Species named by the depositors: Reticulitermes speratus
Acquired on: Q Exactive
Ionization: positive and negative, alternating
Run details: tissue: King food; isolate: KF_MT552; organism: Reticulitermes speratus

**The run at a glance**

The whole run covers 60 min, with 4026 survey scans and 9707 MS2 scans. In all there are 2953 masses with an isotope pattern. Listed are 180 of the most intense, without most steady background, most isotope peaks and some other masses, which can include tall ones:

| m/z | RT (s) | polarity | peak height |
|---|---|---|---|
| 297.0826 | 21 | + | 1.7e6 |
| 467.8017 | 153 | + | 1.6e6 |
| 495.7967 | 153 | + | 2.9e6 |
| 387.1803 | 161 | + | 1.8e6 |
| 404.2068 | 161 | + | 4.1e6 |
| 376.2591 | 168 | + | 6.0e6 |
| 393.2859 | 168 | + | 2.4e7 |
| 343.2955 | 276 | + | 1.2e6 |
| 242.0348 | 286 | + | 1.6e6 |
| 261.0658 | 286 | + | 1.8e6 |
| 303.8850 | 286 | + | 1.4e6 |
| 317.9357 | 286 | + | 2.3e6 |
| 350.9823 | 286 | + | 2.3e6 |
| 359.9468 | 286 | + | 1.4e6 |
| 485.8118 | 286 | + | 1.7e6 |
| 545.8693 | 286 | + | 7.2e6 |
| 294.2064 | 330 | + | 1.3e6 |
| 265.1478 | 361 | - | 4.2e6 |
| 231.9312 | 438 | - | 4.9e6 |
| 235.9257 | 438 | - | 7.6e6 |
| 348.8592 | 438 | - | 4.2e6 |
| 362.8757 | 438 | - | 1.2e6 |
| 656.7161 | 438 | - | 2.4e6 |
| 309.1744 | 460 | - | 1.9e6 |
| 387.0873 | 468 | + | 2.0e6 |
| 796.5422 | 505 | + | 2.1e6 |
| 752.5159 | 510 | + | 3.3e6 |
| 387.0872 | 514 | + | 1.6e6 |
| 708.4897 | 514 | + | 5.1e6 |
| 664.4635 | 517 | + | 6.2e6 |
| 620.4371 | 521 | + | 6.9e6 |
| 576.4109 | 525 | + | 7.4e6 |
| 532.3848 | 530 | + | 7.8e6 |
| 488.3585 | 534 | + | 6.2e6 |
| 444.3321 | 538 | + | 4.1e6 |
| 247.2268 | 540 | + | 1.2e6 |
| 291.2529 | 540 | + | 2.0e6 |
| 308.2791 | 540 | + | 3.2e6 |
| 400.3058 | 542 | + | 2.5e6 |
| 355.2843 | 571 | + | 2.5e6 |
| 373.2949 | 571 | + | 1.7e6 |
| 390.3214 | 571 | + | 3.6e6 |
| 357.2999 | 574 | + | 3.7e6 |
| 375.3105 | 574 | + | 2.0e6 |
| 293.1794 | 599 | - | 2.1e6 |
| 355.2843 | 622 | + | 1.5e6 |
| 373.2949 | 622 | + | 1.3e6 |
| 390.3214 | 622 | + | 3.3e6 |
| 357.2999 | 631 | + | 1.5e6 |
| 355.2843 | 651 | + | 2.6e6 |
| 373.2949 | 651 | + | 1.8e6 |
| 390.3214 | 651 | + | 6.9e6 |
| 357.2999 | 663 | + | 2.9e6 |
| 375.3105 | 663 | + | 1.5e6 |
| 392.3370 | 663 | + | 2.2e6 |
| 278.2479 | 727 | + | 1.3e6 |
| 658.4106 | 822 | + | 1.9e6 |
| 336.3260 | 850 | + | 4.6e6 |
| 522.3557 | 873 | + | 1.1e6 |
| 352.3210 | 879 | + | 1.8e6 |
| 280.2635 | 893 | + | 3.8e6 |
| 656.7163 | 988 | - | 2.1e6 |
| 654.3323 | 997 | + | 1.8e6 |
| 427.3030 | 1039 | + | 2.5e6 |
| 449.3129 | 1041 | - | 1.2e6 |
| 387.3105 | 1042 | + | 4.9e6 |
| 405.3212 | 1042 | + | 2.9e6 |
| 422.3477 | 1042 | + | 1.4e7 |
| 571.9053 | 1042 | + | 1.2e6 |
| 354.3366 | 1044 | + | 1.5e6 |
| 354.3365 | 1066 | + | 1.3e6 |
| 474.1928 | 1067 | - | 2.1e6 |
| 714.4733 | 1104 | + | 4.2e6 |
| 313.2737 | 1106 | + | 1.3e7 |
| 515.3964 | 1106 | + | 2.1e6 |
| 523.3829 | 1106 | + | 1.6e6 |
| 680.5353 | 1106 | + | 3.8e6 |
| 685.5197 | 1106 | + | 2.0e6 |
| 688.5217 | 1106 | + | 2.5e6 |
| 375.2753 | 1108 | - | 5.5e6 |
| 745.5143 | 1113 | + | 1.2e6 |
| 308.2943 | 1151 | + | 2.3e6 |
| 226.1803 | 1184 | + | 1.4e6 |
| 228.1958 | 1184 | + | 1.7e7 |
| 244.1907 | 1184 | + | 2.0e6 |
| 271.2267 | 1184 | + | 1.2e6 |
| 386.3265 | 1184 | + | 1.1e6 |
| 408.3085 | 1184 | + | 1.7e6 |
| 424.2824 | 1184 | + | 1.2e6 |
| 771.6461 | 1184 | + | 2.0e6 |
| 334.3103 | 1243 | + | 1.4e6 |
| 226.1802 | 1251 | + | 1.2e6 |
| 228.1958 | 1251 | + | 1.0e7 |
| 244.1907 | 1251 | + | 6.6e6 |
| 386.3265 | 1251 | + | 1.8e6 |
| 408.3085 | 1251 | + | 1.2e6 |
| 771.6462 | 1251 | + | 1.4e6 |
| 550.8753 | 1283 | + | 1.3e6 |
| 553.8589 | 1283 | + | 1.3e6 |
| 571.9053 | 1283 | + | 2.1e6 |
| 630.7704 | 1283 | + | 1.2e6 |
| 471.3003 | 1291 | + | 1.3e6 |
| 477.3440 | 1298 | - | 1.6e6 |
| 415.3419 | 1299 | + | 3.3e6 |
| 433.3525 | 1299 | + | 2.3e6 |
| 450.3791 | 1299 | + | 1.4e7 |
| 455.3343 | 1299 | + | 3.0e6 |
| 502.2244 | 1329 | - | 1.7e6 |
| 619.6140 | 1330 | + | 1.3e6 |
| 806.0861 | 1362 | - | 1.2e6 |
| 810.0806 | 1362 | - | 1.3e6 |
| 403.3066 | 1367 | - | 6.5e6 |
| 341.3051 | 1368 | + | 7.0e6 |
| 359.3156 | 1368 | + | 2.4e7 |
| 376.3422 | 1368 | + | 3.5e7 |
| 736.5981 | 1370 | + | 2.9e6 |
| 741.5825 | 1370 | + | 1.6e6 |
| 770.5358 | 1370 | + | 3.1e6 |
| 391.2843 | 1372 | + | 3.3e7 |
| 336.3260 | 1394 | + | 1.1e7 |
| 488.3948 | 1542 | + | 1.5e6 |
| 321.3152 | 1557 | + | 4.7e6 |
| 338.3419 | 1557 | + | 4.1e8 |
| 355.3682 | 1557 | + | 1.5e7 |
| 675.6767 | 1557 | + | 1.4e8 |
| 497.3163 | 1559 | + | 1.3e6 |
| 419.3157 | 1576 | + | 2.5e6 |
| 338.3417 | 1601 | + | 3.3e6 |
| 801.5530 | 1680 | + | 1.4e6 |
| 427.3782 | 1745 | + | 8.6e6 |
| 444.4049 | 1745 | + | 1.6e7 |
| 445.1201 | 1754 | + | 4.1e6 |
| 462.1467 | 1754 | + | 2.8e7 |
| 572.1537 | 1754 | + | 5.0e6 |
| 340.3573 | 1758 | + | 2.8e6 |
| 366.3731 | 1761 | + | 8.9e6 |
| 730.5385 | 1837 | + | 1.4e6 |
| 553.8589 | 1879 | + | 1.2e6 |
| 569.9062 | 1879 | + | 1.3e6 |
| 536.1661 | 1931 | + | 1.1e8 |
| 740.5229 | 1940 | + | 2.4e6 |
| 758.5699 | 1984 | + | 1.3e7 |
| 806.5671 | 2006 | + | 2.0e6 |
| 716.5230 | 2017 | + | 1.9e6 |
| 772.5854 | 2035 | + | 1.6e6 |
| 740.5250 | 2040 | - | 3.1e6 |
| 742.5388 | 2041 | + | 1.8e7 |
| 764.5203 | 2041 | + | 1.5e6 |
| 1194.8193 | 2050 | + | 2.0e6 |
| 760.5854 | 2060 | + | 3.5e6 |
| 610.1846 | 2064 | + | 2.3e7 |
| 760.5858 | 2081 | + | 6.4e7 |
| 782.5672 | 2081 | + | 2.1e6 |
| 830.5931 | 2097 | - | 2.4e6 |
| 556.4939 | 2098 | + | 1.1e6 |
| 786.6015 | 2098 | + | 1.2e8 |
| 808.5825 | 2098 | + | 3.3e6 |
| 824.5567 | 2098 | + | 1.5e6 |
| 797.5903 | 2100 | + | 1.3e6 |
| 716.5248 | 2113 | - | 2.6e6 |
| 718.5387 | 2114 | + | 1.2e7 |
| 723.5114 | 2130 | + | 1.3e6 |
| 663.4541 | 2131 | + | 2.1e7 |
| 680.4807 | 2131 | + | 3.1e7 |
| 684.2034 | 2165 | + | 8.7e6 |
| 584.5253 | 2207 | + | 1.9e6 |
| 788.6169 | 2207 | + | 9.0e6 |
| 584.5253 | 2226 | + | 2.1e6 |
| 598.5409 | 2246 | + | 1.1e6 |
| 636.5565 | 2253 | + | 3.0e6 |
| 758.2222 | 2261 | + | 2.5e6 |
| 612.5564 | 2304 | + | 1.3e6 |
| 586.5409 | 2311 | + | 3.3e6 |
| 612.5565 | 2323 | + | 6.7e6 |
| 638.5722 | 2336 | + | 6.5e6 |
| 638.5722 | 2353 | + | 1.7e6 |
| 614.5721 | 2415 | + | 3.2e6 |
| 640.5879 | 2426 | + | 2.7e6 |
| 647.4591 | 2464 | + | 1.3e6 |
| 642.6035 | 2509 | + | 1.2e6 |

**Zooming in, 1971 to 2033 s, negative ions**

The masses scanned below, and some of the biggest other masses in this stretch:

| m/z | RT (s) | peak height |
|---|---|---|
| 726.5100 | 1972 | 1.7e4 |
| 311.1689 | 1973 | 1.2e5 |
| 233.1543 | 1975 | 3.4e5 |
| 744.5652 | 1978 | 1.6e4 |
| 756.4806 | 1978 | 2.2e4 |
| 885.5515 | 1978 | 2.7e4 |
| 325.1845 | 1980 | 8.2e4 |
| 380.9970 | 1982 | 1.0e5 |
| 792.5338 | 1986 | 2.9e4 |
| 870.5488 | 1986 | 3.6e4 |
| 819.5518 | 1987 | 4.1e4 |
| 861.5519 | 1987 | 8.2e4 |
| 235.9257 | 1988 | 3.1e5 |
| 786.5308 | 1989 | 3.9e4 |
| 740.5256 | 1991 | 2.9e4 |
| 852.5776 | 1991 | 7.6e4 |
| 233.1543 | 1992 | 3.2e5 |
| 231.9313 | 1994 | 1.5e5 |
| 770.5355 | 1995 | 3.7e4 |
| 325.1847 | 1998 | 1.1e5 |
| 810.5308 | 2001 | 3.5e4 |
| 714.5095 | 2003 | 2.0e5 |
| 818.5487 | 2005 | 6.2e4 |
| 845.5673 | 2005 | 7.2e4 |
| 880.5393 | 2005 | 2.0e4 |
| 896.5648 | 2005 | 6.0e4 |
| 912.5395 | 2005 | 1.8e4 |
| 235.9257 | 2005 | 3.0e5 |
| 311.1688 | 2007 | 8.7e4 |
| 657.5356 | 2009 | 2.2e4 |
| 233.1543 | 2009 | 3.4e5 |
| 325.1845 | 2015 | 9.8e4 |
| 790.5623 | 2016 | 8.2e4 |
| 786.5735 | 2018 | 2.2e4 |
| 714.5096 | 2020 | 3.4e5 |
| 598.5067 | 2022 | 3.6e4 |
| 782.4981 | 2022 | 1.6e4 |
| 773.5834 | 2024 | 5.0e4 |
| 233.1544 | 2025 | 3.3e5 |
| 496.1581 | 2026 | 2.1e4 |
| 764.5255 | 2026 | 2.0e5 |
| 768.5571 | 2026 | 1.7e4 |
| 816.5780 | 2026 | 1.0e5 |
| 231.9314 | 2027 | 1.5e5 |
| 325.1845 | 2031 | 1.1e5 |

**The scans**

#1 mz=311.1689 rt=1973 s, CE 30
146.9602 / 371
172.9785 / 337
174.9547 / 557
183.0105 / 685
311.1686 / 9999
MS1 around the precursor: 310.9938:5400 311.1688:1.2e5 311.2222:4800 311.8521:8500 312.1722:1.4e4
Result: Ion formula probably C17H27O3S-. The call may need more than this one scan.

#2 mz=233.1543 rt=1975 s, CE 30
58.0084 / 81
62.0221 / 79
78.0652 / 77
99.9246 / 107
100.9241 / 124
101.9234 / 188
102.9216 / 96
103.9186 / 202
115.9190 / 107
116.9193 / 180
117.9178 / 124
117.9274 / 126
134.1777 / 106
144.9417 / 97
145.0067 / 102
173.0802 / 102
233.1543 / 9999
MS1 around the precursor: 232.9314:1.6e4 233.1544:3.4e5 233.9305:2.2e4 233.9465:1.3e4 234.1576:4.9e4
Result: Reads as inorganic or metal-containing ion. This scan alone may not settle the call.

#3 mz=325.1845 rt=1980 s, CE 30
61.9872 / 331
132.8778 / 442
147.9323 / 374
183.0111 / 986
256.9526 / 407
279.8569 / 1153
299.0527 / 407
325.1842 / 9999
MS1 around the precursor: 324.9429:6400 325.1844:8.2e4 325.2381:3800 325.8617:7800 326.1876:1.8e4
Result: Ion formula probably C18H29O3S-. This scan alone may not settle the call.

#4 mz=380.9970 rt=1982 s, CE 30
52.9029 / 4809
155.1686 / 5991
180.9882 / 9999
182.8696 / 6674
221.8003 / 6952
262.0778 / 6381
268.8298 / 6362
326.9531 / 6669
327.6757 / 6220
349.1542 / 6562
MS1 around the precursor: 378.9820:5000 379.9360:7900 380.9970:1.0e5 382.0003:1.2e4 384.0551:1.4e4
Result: Reads as inorganic or metal-containing ion.

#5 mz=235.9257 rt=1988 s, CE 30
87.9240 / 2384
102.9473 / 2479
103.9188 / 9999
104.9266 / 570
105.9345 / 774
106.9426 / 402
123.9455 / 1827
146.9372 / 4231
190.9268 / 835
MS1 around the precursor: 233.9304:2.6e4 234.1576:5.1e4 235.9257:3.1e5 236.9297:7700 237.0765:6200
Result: Reads as inorganic or metal-containing ion.

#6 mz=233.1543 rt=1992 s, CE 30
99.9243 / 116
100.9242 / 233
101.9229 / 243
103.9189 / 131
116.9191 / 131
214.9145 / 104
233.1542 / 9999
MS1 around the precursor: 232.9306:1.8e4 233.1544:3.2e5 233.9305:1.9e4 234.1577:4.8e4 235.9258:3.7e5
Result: Reads as inorganic or metal-containing ion.

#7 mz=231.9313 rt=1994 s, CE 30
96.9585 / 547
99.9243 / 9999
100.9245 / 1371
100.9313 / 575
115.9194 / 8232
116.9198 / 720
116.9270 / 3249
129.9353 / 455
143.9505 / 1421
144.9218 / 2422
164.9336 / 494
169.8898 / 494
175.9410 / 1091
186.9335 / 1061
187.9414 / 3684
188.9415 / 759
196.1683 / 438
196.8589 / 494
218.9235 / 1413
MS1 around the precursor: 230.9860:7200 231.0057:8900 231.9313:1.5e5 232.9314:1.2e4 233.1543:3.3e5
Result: Reads as inorganic or metal-containing ion.

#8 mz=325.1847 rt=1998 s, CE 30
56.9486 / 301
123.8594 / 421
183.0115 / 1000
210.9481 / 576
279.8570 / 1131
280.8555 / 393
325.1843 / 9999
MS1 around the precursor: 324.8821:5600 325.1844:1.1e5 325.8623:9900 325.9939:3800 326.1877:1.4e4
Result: C18H29O3S-; most likely C18H30O3S as [M-H]-. No structure assigned.

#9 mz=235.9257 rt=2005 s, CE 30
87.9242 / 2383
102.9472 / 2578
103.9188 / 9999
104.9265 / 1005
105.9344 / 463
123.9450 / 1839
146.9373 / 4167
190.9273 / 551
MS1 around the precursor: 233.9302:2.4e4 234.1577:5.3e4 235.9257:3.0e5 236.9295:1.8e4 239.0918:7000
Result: Reads as inorganic or metal-containing ion.

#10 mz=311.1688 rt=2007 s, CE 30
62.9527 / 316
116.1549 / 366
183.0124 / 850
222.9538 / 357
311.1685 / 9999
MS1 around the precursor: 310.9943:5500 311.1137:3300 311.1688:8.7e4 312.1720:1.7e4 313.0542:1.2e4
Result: Ion formula probably C17H27O3S-.

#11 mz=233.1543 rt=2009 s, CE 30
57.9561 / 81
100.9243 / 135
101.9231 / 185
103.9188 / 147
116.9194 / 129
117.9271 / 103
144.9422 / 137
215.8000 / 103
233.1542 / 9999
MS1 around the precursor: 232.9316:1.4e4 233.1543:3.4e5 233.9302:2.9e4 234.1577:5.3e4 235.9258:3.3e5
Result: Reads as inorganic or metal-containing ion.

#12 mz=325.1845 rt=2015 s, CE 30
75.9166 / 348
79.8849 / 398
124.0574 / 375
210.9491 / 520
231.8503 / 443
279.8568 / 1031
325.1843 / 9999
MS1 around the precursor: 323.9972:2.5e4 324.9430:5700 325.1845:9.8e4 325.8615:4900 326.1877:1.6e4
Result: Ion formula probably C18H29O3S-. This scan alone may not settle the call.

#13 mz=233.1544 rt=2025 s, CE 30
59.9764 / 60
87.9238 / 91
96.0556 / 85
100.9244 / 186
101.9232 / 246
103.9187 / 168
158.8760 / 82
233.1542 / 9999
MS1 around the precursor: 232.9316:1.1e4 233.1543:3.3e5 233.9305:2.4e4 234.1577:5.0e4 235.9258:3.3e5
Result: Reads as inorganic or metal-containing ion. This scan alone may not settle the call.

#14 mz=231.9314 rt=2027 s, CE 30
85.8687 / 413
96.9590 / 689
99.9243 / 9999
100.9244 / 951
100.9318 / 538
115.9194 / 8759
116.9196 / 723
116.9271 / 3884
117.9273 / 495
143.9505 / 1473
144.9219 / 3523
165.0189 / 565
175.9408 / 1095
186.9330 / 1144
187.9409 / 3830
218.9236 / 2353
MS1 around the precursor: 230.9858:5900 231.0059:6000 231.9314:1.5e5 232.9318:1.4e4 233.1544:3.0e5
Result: Reads as inorganic or metal-containing ion.

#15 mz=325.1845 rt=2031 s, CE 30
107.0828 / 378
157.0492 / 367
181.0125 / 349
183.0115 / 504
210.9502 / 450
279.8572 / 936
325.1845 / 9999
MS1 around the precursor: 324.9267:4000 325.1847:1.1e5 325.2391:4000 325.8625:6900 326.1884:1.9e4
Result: C18H29O3S-; most likely C18H30O3S as [M-H]-. No structure assigned.

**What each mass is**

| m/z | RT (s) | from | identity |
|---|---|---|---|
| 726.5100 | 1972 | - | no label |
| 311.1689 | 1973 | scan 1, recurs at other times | tentatively C17H27O3S- (perhaps background, or a peak's tail) |
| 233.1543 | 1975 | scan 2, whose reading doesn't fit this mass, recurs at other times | no label (perhaps background, or a peak's tail) |
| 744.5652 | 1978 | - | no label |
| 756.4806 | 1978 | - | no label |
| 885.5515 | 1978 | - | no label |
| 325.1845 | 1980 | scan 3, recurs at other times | tentatively C18H29O3S- (perhaps background, or a peak's tail) |
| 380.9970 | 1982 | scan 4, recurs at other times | probably an inorganic or metal-containing ion (perhaps background, or a peak's tail) |
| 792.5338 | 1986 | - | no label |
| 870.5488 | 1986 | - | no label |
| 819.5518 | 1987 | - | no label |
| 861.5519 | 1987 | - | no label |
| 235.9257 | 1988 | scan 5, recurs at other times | probably an inorganic or metal-containing ion (perhaps background, or a peak's tail) |
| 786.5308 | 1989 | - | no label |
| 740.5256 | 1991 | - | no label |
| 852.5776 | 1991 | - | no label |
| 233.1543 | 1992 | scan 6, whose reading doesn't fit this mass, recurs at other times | no label (perhaps background, or a peak's tail) |
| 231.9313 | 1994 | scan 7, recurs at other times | probably an inorganic or metal-containing ion (perhaps background, or a peak's tail) |
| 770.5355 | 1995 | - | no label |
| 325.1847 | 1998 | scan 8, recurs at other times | probably C18H30O3S [M-H]- (perhaps background, or a peak's tail) |
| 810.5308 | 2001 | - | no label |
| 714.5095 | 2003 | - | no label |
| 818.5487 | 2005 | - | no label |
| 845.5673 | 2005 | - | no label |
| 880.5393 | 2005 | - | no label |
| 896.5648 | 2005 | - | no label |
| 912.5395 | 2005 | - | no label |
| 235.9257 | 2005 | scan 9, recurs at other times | probably an inorganic or metal-containing ion (perhaps background, or a peak's tail) |
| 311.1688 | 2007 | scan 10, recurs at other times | tentatively C17H27O3S- (perhaps background, or a peak's tail) |
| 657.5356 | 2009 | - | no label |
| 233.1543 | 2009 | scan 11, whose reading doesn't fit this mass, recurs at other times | no label (perhaps background, or a peak's tail) |
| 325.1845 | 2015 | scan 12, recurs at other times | tentatively C18H29O3S- (perhaps background, or a peak's tail) |
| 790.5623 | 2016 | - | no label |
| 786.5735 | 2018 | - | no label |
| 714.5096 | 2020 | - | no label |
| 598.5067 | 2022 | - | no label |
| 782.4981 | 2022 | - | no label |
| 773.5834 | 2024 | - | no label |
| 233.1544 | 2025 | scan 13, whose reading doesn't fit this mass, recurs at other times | no label (perhaps background, or a peak's tail) |
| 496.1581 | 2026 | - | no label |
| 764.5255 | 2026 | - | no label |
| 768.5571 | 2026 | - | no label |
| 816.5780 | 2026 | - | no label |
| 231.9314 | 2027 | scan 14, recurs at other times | probably an inorganic or metal-containing ion (perhaps background, or a peak's tail) |
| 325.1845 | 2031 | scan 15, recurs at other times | probably C18H30O3S [M-H]- (perhaps background, or a peak's tail) |